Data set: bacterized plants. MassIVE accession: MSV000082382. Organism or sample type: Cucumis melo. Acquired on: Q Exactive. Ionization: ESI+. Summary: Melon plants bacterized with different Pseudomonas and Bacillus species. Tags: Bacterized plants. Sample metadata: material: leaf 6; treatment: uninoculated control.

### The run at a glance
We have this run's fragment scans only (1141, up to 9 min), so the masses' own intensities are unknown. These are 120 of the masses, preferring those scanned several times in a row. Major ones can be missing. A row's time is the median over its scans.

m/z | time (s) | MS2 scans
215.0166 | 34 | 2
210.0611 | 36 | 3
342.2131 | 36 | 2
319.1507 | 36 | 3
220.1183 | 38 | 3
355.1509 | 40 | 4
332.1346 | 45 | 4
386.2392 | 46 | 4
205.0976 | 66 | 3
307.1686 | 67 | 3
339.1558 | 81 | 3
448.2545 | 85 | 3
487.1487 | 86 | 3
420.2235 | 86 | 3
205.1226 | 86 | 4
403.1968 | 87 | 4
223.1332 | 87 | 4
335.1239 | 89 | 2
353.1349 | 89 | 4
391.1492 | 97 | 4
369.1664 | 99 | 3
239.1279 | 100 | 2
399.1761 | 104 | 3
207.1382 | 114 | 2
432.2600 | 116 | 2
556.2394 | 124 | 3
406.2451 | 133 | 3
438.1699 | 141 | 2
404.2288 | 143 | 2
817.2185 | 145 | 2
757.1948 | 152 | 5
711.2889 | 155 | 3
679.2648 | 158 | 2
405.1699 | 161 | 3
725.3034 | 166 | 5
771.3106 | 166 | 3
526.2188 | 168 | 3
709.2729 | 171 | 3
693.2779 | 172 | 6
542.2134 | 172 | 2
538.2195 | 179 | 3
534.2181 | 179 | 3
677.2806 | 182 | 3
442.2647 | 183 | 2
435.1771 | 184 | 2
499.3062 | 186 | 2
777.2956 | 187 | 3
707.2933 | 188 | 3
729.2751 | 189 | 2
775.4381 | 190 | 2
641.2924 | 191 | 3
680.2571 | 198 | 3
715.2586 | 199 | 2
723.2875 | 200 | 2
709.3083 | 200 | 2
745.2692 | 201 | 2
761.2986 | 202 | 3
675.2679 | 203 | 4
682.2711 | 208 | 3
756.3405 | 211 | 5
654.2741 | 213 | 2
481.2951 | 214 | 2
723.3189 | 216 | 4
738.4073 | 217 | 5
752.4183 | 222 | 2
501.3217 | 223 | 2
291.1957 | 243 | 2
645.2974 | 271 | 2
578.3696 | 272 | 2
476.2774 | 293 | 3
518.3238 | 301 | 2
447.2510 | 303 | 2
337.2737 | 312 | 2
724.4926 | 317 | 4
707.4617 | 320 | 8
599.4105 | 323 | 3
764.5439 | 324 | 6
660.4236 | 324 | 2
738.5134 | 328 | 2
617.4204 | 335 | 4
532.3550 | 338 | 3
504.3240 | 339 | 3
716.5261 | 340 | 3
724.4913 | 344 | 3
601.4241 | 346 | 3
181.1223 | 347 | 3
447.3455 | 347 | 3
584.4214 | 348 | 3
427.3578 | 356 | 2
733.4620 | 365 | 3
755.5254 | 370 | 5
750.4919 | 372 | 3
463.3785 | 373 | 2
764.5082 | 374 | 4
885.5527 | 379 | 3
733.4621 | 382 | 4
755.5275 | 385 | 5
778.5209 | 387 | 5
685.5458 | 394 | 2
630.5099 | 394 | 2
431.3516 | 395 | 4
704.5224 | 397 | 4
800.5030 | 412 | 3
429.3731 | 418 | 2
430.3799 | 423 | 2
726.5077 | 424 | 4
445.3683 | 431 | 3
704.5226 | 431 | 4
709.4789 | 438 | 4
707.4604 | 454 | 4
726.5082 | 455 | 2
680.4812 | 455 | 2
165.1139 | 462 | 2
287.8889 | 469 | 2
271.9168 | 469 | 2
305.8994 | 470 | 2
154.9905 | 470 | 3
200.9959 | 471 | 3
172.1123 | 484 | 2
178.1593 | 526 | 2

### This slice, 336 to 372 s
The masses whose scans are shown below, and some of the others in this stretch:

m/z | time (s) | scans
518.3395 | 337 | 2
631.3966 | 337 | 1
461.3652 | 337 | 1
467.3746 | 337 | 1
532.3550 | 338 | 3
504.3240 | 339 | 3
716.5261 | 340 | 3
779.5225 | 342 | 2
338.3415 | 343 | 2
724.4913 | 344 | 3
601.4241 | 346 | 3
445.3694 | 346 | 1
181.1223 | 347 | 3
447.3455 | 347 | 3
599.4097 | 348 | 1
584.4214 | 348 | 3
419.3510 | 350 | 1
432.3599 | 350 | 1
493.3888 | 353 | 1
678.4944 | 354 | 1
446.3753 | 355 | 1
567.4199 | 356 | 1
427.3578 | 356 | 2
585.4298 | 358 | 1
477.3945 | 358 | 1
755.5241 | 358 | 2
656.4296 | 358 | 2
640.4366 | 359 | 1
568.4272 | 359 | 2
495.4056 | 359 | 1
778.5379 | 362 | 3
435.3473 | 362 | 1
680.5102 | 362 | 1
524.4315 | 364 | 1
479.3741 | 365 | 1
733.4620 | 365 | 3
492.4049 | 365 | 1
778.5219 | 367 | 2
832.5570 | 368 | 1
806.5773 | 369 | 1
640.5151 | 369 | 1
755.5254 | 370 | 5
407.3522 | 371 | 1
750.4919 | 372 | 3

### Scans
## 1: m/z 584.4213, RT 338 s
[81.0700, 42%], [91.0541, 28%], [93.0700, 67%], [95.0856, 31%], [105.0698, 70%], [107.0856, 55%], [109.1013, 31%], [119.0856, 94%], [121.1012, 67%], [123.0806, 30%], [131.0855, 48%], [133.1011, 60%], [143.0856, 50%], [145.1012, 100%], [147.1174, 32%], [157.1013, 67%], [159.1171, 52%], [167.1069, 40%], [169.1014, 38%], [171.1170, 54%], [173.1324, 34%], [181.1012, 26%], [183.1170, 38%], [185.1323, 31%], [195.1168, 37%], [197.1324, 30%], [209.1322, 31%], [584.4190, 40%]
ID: Fragments with one fitting formula: 173.1324 C13H17+, 171.1170 C13H15+, 169.1014 C13H13+, 167.1069 C10H15O2+, 159.1171 C12H15+, 157.1013 C12H13+, 147.1174 C11H15+, 145.1012 C11H13+, 143.0856 C11H11+, 133.1011 C10H13+, 131.0855 C10H11+, 123.0806 C8H11O+, 121.1012 C9H13+, 119.0856 C9H11+, 109.1013 C8H13+, 107.0856 C8H11+, 105.0698 C8H9+, 95.0856 C7H11+, 93.0700 C7H9+, 91.0541 C7H7+, 81.0700 C6H9+. Candidate ion formulas, none certain: C38H54N3O2+, score 0.41. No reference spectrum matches.

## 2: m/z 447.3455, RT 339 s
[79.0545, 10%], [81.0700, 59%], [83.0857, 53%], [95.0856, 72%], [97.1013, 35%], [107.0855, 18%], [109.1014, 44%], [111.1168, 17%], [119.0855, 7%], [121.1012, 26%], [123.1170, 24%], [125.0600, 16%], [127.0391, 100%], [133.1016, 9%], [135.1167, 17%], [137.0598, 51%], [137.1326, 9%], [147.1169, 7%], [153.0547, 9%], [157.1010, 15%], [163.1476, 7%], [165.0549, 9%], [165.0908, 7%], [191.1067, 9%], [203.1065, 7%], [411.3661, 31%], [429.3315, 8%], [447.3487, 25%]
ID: Likely formula C28H46O4 ([M+H]+, ion C28H47O4+). Estimated probability 0.80.
Annotated peaks: m/z 79.0545 C6H7+ | m/z 81.0700 C6H9+ | m/z 83.0857 C6H11+ | m/z 95.0856 C7H11+ | m/z 97.1013 C7H13+ | m/z 107.0855 C8H11+ | m/z 109.1014 C8H13+ | m/z 111.1168 C8H15+ | m/z 119.0855 C9H11+ | m/z 121.1012 C9H13+ | m/z 123.1170 C9H15+ | m/z 125.0600 C7H9O2+ | m/z 127.0391 C6H7O3+ | m/z 133.1016 C10H13+ | m/z 135.1167 C10H15+ | m/z 137.0598 C8H9O2+ | m/z 137.1326 C10H17+ | m/z 147.1169 C11H15+ | m/z 153.0547 C8H9O3+ | m/z 157.1010 C12H13+ | m/z 163.1476 C12H19+ | m/z 165.0549 C9H9O3+ | m/z 165.0908 C10H13O2+ | m/z 191.1067 C12H15O2+ | m/z 203.1065 C13H15O2+ | m/z 447.3487 C28H47O4+ precursor
Structure candidates for C28H46O4 [M+H]+, most likely first: CCCCCCCCC=CCCCCCCCCCCCC(=O)Cc1cc(O)cc(=O)o1 (in silico): 0.15 | other: 0.85

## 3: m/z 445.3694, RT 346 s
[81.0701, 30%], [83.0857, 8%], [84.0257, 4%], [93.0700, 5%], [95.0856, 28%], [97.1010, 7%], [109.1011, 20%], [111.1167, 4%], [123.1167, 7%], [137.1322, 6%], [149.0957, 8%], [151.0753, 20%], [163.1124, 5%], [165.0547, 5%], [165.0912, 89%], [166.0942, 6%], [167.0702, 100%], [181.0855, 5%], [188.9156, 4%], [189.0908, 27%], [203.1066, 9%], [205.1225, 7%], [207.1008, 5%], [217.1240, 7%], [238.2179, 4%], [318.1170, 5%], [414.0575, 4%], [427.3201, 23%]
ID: Tentative composition C29H49O3+. Estimated probability 0.90. Class: Prenol lipids. A better scan would help confirm this.
Annotated peaks: m/z 81.0701 C6H9+ | m/z 83.0857 C6H11+ | m/z 93.0700 C7H9+ | m/z 95.0856 C7H11+ | m/z 97.1010 C7H13+ | m/z 109.1011 C8H13+ | m/z 111.1167 C8H15+ | m/z 123.1167 C9H15+ | m/z 137.1322 C10H17+ | m/z 149.0957 C10H13O+ | m/z 151.0753 C9H11O2+ | m/z 163.1124 C11H15O+ | m/z 165.0547 C9H9O3+ | m/z 165.0912 C10H13O2+ | m/z 167.0702 C9H11O3+ | m/z 181.0855 C10H13O3+ | m/z 189.0908 C12H13O2+ | m/z 203.1066 C13H15O2+ | m/z 205.1225 C13H17O2+ | m/z 207.1008 C12H15O3+
Structure candidates for C29H48O3 [M+H]+, most likely first: Cc1c(C)c2c(c(C)c1O)CC(=O)C(C)(CCCC(C)CCCC(C)CCCC(C)C)O2: 0.08 | Cc1c(C)c2c(c(C)c1O)CCC(C)(CCCC(C)CCCC(C)CCCC1(C)CO1)O2 (in silico): 0.06 | Cc1c(C)c2c(c(C)c1O)CCC(C)(CCCC(C)CCCC(C)CCC1OC1(C)C)O2 (in silico): 0.03 | other: 0.83

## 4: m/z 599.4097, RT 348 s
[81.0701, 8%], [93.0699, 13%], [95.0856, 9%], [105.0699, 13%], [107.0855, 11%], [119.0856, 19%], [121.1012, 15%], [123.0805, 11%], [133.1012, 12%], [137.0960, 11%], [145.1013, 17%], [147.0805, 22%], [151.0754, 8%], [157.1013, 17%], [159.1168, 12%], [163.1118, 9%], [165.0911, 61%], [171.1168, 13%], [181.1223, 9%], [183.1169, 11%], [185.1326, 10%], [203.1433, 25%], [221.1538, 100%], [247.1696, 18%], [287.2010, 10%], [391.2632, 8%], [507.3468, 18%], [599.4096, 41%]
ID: Tentative composition C40H55O4+. Estimated probability 0.81.
Annotated peaks: m/z 81.0701 C6H9+ | m/z 93.0699 C7H9+ | m/z 95.0856 C7H11+ | m/z 105.0699 C8H9+ | m/z 107.0855 C8H11+ | m/z 119.0856 C9H11+ | m/z 121.1012 C9H13+ | m/z 123.0805 C8H11O+ | m/z 133.1012 C10H13+ | m/z 137.0960 C9H13O+ | m/z 145.1013 C11H13+ | m/z 147.0805 C10H11O+ | m/z 151.0754 C9H11O2+ | m/z 157.1013 C12H13+ | m/z 159.1168 C12H15+ | m/z 163.1118 C11H15O+ | m/z 165.0911 C10H13O2+ | m/z 171.1168 C13H15+ | m/z 181.1223 C11H17O2+ | m/z 183.1169 C14H15+ | m/z 185.1326 C14H17+ | m/z 203.1433 C14H19O+ | m/z 221.1538 C14H21O2+ | m/z 247.1696 C16H23O2+ | m/z 287.2010 C19H27O2+ | m/z 391.2632 C27H35O2+ | m/z 507.3468 C33H47O4+ (loss of C7H8) | m/z 599.4096 C40H55O4+ precursor

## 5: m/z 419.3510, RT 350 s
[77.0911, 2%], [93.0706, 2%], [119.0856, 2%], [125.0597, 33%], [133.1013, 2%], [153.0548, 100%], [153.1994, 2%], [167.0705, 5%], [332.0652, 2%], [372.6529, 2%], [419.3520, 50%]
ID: Likely formula C27H46O3 ([M+H]+, ion C27H47O3+). Estimated probability 0.88.
Annotated peaks: m/z 125.0597 C7H9O2+ | m/z 153.0548 C8H9O3+ | m/z 167.0705 C9H11O3+ | m/z 419.3520 C27H47O3+ precursor
Structure candidates for C27H46O3 [M+H]+, most likely first: CCCCCCCCCCCCCCCCCCCCC1=CC(=O)C=C(OC)C1=O (in silico): 0.08 | COc1c(O)cc(O)cc1CCC(C)CCCC(C)CCCC(C)CCC=C(C)C: 0.04 | other: 0.88

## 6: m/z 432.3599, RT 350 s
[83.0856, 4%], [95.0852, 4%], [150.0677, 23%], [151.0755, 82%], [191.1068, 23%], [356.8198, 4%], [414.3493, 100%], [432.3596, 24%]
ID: Losses from the precursor: H2O to 414.3493. Candidate ion formulas, none certain: C26H46N3O2+, score 0.64. The first would be C26H45N3O2 as [M+H]+. If C26H46N3O2+: assigned product ions: 414.3493 C26H44N3O+, 191.1068 C12H15O2+, 151.0755 C9H11O2+. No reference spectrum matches.

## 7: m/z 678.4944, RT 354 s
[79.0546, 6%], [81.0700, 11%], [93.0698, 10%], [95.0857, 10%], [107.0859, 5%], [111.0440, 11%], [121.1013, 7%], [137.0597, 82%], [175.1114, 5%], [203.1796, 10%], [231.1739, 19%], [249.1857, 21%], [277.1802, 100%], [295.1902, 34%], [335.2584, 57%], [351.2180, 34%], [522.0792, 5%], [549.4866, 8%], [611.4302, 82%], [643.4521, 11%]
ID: Likely formula C39H64O8 ([M+NH4]+, ion C39H68NO8+). Estimated probability 0.81.
Annotated peaks: m/z 79.0546 C6H7+ | m/z 81.0700 C6H9+ | m/z 93.0698 C7H9+ | m/z 95.0857 C7H11+ | m/z 107.0859 C8H11+ | m/z 111.0440 C6H7O2+ | m/z 121.1013 C9H13+ | m/z 137.0597 C8H9O2+ | m/z 175.1114 C12H15O+ | m/z 203.1796 C15H23+ | m/z 231.1739 C16H23O+ | m/z 249.1857 C16H25O2+ | m/z 277.1802 C17H25O3+ | m/z 295.1902 C17H27O4+ | m/z 335.2584 C21H35O3+ | m/z 351.2180 C20H31O5+ | m/z 549.4866 C35H65O4+ | m/z 611.4302 C38H59O6+

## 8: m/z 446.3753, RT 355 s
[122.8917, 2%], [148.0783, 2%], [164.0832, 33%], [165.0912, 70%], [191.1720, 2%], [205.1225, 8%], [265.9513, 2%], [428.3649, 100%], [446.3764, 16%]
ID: Losses from the precursor: H2O to 428.3649. Candidate ion formulas, none certain: C27H48N3O2+, score 0.77. The first would be C27H47N3O2 as [M+H]+. If C27H48N3O2+: assigned product ions: 428.3649 C27H46N3O+, 205.1225 C13H17O2+, 165.0912 C10H13O2+. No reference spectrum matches.

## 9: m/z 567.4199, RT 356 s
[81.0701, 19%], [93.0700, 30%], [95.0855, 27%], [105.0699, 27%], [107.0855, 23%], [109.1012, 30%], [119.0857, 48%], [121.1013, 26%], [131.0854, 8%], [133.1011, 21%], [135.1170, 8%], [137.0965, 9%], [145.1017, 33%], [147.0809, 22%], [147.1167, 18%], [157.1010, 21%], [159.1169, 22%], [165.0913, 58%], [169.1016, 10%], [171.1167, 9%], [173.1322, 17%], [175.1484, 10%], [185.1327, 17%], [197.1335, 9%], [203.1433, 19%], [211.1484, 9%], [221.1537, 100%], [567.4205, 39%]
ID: Likely formula C40H54O2 ([M+H]+, ion C40H55O2+). Estimated probability 0.81. Class: Prenol lipids.
Annotated peaks: m/z 81.0701 C6H9+ | m/z 93.0700 C7H9+ | m/z 95.0855 C7H11+ | m/z 105.0699 C8H9+ | m/z 107.0855 C8H11+ | m/z 109.1012 C8H13+ | m/z 119.0857 C9H11+ | m/z 121.1013 C9H13+ | m/z 131.0854 C10H11+ | m/z 133.1011 C10H13+ | m/z 135.1170 C10H15+ | m/z 137.0965 C9H13O+ | m/z 145.1017 C11H13+ | m/z 147.0809 C10H11O+ | m/z 147.1167 C11H15+ | m/z 157.1010 C12H13+ | m/z 159.1169 C12H15+ | m/z 165.0913 C10H13O2+ | m/z 169.1016 C13H13+ | m/z 171.1167 C13H15+ | m/z 173.1322 C13H17+ | m/z 175.1484 C13H19+ | m/z 185.1327 C14H17+ | m/z 197.1335 C15H17+ | m/z 203.1433 C14H19O+ | m/z 211.1484 C16H19+ | m/z 221.1537 C14H21O2+ | m/z 567.4205 C40H55O2+ precursor
Structure candidates for C40H54O2 [M+H]+, most likely first: Diatoxanthin, CC(C#CC1=C(C)CC(O)CC1(C)C)=CC=CC(C)=CC=CC=C(C)C=CC=C(C)C=CC1=C(C)CC(O)CC1(C)C: 0.07 | CC(C#CC1=C(C)CCCC1(C)C)=CC=CC(C)=CC=CC=C(C)C=CC=C(C)C=CC12OC(CC1(C)C)CC2(C)O (in silico): 0.03 | other: 0.90

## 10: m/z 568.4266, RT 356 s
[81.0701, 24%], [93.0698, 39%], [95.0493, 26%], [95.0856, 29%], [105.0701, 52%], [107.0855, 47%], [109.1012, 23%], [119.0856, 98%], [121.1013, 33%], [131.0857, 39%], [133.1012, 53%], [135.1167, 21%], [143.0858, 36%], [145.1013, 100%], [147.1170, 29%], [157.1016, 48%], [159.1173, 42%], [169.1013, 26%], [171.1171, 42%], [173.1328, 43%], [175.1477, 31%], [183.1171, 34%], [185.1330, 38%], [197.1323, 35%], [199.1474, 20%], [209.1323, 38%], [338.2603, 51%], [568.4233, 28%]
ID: Fragments with one fitting formula: 173.1328 C13H17+, 171.1171 C13H15+, 169.1013 C13H13+, 159.1173 C12H15+, 157.1016 C12H13+, 147.1170 C11H15+, 145.1013 C11H13+, 143.0858 C11H11+, 135.1167 C10H15+, 133.1012 C10H13+, 131.0857 C10H11+, 121.1013 C9H13+, 119.0856 C9H11+, 109.1012 C8H13+, 107.0855 C8H11+, 105.0701 C8H9+, 95.0856 C7H11+, 95.0493 C6H7O+, 93.0698 C7H9+, 81.0701 C6H9+. Candidate ion formulas, none certain: C38H54N3O+, score 0.43. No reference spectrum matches.

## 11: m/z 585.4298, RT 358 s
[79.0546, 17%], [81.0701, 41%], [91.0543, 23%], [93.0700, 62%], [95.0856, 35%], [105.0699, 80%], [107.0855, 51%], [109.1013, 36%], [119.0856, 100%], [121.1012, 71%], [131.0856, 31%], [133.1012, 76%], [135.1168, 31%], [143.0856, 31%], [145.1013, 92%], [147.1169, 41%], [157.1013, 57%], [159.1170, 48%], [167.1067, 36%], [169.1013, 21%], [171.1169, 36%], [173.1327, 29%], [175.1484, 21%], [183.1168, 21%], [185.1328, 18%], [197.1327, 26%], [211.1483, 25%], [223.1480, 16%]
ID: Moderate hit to Antheraxanthin, CC(C=CC=C(C)C=CC1=C(C)CC(O)CC1(C)C)=CC=CC=C(C)C=CC=C(C)C=CC12OC1(C)CC(O)CC2(C)C; C40H56O3 as [M+H]+. The formula is firmer than the structure. Compound class: Lipids and lipid-like molecules > Prenol lipids.
Annotated peaks: m/z 93.0700 C7H9+ | m/z 95.0856 C7H11+ | m/z 105.0699 C8H9+ | m/z 107.0855 C8H11+ | m/z 109.1013 C8H13+ | m/z 119.0856 C9H11+ | m/z 121.1012 C9H13+ | m/z 131.0856 C10H11+ | m/z 133.1012 C10H13+ | m/z 135.1168 C10H15+ | m/z 143.0856 C11H11+ | m/z 145.1013 C11H13+ | m/z 147.1169 C11H15+ | m/z 157.1013 C12H13+ | m/z 159.1170 C12H15+ | m/z 169.1013 C13H13+ | m/z 171.1169 C13H15+ | m/z 173.1327 C13H17+ | m/z 175.1484 C13H19+ | m/z 183.1168 C14H15+ | m/z 185.1328 C14H17+ | m/z 197.1327 C15H17+ | m/z 211.1483 C16H19+ | m/z 223.1480 C17H19+

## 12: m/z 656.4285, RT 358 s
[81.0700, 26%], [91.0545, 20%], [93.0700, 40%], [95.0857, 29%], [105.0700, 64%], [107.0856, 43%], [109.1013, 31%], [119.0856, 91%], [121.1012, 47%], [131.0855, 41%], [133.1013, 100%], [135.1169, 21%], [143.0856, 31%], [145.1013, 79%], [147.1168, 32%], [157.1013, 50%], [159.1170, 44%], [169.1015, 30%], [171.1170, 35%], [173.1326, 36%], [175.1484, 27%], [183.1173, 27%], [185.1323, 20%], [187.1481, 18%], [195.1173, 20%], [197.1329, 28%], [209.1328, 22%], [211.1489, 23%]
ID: Candidate ion formulas, none certain: C35H63NO8P+, score 0.54. The first would be C35H62NO8P as [M+H]+. If C35H63NO8P+: assigned ions: 211.1489 C16H19+, 209.1328 C16H17+, 197.1329 C15H17+, 195.1173 C15H15+, 187.1481 C14H19+, 185.1323 C14H17+, 183.1173 C14H15+, 175.1484 C13H19+, 173.1326 C13H17+, 171.1170 C13H15+, 169.1015 C13H13+, 159.1170 C12H15+, 157.1013 C12H13+, 147.1168 C11H15+, 145.1013 C11H13+, 143.0856 C11H11+, 135.1169 C10H15+, 133.1013 C10H13+, 131.0855 C10H11+, 121.1012 C9H13+, 119.0856 C9H11+, 109.1013 C8H13+, 107.0856 C8H11+, 105.0700 C8H9+, 95.0857 C7H11+, 93.0700 C7H9+, 91.0545 C7H7+, 81.0700 C6H9+. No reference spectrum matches.

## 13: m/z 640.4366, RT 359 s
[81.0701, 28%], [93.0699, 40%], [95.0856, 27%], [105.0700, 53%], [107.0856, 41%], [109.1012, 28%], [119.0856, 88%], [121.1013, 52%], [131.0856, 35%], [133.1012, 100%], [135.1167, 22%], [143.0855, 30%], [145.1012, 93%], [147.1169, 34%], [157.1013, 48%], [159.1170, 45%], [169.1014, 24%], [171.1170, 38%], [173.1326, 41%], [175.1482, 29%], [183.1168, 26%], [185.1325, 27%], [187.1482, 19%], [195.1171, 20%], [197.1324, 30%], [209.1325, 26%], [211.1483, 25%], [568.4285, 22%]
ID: Tentative composition C42H58NO4+. Estimated probability 0.72.
Annotated peaks: m/z 81.0701 C6H9+ | m/z 93.0699 C7H9+ | m/z 95.0856 C7H11+ | m/z 105.0700 C8H9+ | m/z 107.0856 C8H11+ | m/z 109.1012 C8H13+ | m/z 119.0856 C9H11+ | m/z 121.1013 C9H13+ | m/z 131.0856 C10H11+ | m/z 133.1012 C10H13+ | m/z 135.1167 C10H15+ | m/z 143.0855 C11H11+ | m/z 145.1012 C11H13+ | m/z 147.1169 C11H15+ | m/z 157.1013 C12H13+ | m/z 159.1170 C12H15+ | m/z 169.1014 C13H13+ | m/z 171.1170 C13H15+ | m/z 173.1326 C13H17+ | m/z 175.1482 C13H19+ | m/z 183.1168 C14H15+ | m/z 185.1325 C14H17+ | m/z 187.1482 C14H19+ | m/z 195.1171 C15H15+ | m/z 197.1324 C15H17+ | m/z 209.1325 C16H17+ | m/z 211.1483 C16H19+ | m/z 568.4285 C40H56O2+•

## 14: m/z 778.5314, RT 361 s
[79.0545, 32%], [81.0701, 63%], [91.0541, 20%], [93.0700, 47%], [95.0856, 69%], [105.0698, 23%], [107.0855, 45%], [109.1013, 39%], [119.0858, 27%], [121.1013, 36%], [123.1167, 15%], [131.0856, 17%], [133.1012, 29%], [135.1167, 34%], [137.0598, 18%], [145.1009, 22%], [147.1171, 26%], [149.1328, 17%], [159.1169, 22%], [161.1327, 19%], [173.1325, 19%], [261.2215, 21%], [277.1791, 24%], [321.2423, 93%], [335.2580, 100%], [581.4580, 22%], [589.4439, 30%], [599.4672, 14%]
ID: Fragments with one fitting formula: 173.1325 C13H17+, 161.1327 C12H17+, 159.1169 C12H15+, 149.1328 C11H17+, 147.1171 C11H15+, 145.1009 C11H13+, 137.0598 C8H9O2+, 135.1167 C10H15+, 133.1012 C10H13+, 131.0856 C10H11+, 123.1167 C9H15+, 121.1013 C9H13+, 119.0858 C9H11+, 109.1013 C8H13+, 107.0855 C8H11+, 105.0698 C8H9+, 95.0856 C7H11+, 93.0700 C7H9+, 91.0541 C7H7+, 81.0701 C6H9+, 79.0545 C6H7+. No formula scored well. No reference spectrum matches.

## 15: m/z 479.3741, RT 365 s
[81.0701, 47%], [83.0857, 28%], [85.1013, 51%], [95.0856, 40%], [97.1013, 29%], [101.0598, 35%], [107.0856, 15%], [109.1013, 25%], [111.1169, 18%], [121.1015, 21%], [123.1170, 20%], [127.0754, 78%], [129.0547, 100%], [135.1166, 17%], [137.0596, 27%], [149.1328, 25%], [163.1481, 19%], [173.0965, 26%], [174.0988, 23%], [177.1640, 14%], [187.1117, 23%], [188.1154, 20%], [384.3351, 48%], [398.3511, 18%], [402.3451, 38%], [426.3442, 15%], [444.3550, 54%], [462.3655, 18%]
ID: Tentative composition C29H51O5+. A better scan would help confirm this. Estimated probability 0.74.
Annotated peaks: m/z 81.0701 C6H9+ | m/z 83.0857 C6H11+ | m/z 85.1013 C6H13+ | m/z 95.0856 C7H11+ | m/z 97.1013 C7H13+ | m/z 101.0598 C5H9O2+ | m/z 107.0856 C8H11+ | m/z 109.1013 C8H13+ | m/z 111.1169 C8H15+ | m/z 121.1015 C9H13+ | m/z 123.1170 C9H15+ | m/z 127.0754 C7H11O2+ | m/z 129.0547 C6H9O3+ | m/z 135.1166 C10H15+ | m/z 137.0596 C8H9O2+ | m/z 149.1328 C11H17+ | m/z 163.1481 C12H19+ | m/z 173.0965 C12H13O+ | m/z 177.1640 C13H21+ | m/z 187.1117 C13H15O+

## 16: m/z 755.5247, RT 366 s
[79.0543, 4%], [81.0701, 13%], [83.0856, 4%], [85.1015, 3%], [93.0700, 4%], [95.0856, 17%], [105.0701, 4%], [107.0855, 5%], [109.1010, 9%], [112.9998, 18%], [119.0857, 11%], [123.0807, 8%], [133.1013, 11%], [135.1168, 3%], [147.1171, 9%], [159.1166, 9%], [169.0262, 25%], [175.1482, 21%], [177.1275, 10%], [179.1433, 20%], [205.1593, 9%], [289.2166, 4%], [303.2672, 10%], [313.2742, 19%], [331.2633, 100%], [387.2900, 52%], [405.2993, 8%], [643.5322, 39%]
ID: Fragments with one fitting formula: 159.1166 C12H15+, 147.1171 C11H15+, 133.1013 C10H13+, 123.0807 C8H11O+, 119.0857 C9H11+, 109.1010 C8H13+, 107.0855 C8H11+, 95.0856 C7H11+, 81.0701 C6H9+. Candidate ion formulas, none certain: C42H76O9P+, score 0.20. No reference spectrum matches.

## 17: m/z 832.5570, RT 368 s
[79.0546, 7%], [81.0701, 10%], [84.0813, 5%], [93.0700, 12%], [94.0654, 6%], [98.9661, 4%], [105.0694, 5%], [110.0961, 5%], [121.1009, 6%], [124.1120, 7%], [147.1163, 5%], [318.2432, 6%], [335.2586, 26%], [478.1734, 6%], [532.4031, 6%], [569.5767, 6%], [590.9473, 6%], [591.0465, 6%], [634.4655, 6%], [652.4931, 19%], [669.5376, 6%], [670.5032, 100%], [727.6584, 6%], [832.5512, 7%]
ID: Losses from the precursor: C6H10O5 to 670.5032, C6H12O6 to 652.4931. Fragments with one fitting formula: 124.1120 C8H14N+, 121.1009 C9H13+, 110.0961 C7H12N+, 105.0694 C8H9+, 94.0654 C6H8N+, 93.0700 C7H9+, 84.0813 C5H10N+, 81.0701 C6H9+, 79.0546 C6H7+. No formula scored well. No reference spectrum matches.

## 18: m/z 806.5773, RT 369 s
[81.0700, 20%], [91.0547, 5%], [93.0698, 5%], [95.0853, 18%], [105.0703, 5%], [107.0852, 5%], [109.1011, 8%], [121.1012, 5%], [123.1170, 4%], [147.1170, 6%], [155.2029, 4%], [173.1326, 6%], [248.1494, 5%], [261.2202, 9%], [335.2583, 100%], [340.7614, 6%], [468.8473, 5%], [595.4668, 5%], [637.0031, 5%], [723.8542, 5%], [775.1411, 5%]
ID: Fragments with one fitting formula: 173.1326 C13H17+, 147.1170 C11H15+, 121.1012 C9H13+, 109.1011 C8H13+, 95.0853 C7H11+, 93.0698 C7H9+, 81.0700 C6H9+. No formula scored well. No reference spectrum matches.

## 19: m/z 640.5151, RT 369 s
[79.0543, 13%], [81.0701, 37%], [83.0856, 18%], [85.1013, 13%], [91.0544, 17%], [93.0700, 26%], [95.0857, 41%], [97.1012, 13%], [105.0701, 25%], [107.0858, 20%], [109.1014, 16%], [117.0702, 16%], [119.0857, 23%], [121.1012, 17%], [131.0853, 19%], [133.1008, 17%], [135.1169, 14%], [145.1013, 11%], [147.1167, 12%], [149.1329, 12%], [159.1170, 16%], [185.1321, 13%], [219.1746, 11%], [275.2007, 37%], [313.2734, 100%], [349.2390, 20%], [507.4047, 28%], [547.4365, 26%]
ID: Tentative composition C37H70NO7+. Estimated probability 0.76.
Annotated peaks: m/z 79.0543 C6H7+ | m/z 81.0701 C6H9+ | m/z 83.0856 C6H11+ | m/z 85.1013 C6H13+ | m/z 91.0544 C7H7+ | m/z 93.0700 C7H9+ | m/z 95.0857 C7H11+ | m/z 97.1012 C7H13+ | m/z 105.0701 C8H9+ | m/z 107.0858 C8H11+ | m/z 109.1014 C8H13+ | m/z 117.0702 C9H9+ | m/z 119.0857 C9H11+ | m/z 121.1012 C9H13+ | m/z 131.0853 C10H11+ | m/z 133.1008 C10H13+ | m/z 135.1169 C10H15+ | m/z 145.1013 C11H13+ | m/z 147.1167 C11H15+ | m/z 149.1329 C11H17+ | m/z 159.1170 C12H15+ | m/z 185.1321 C14H17+ | m/z 219.1746 C15H23O+ | m/z 275.2007 C18H27O2+ | m/z 313.2734 C19H37O3+ | m/z 349.2390 C24H31NO+• | m/z 507.4047 C31H55O5+ | m/z 547.4365 C34H59O5+

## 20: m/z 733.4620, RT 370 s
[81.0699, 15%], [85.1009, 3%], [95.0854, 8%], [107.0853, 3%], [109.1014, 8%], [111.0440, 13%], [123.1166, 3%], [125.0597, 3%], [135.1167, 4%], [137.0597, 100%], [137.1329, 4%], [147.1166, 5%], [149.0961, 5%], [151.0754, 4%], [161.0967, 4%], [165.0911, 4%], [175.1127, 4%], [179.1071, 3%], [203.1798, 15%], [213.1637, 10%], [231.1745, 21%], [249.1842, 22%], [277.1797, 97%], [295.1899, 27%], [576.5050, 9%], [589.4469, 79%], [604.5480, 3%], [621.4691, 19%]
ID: Fragments with one fitting formula: 149.0961 C10H13O+, 111.0440 C6H7O2+, 109.1014 C8H13+, 95.0854 C7H11+, 81.0699 C6H9+. No formula scored well. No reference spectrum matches.

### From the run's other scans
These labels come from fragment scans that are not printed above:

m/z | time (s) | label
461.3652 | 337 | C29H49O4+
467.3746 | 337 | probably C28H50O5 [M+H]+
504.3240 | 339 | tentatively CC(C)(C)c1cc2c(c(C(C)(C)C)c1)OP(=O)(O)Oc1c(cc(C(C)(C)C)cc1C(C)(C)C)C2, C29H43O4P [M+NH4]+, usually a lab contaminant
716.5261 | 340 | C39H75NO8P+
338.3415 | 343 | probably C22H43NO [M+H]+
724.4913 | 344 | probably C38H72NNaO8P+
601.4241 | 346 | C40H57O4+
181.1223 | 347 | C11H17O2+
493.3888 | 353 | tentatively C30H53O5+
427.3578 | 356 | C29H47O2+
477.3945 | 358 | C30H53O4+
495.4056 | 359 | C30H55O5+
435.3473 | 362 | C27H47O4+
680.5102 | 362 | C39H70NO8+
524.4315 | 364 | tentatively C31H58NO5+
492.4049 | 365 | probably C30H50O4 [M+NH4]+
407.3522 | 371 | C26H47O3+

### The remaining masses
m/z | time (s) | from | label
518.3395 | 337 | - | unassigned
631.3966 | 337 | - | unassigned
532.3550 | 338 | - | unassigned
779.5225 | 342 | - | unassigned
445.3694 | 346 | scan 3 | tentatively C29H49O3+
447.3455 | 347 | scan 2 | probably C28H46O4 [M+H]+
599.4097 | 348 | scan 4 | tentatively C40H55O4+
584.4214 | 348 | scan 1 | unassigned
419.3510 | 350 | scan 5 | probably C27H46O3 [M+H]+
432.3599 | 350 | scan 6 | unassigned
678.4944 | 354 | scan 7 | probably C39H64O8 [M+NH4]+
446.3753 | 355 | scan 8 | unassigned
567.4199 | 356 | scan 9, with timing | probably [M+H-H2O]+ of the molecule that gives 585.4298 (tentatively Antheraxanthin or an isomer)
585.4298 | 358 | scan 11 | tentatively Antheraxanthin or an isomer, C40H56O3 [M+H]+
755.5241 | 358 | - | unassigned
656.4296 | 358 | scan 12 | unassigned
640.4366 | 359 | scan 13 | tentatively C42H58NO4+
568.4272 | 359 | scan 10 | unassigned
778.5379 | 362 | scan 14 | unassigned
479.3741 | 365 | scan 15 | tentatively C29H51O5+
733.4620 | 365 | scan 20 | unassigned
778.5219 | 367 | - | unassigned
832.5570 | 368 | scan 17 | unassigned
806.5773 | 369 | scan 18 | unassigned
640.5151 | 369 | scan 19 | tentatively C37H70NO7+
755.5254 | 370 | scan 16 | unassigned
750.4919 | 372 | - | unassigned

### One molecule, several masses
- At 358 s, 2 masses probably come from one molecule, tentatively Antheraxanthin or an isomer (C40H56O3): 585.4298 [M+H]+ and 567.4199 [M+H-H2O]+.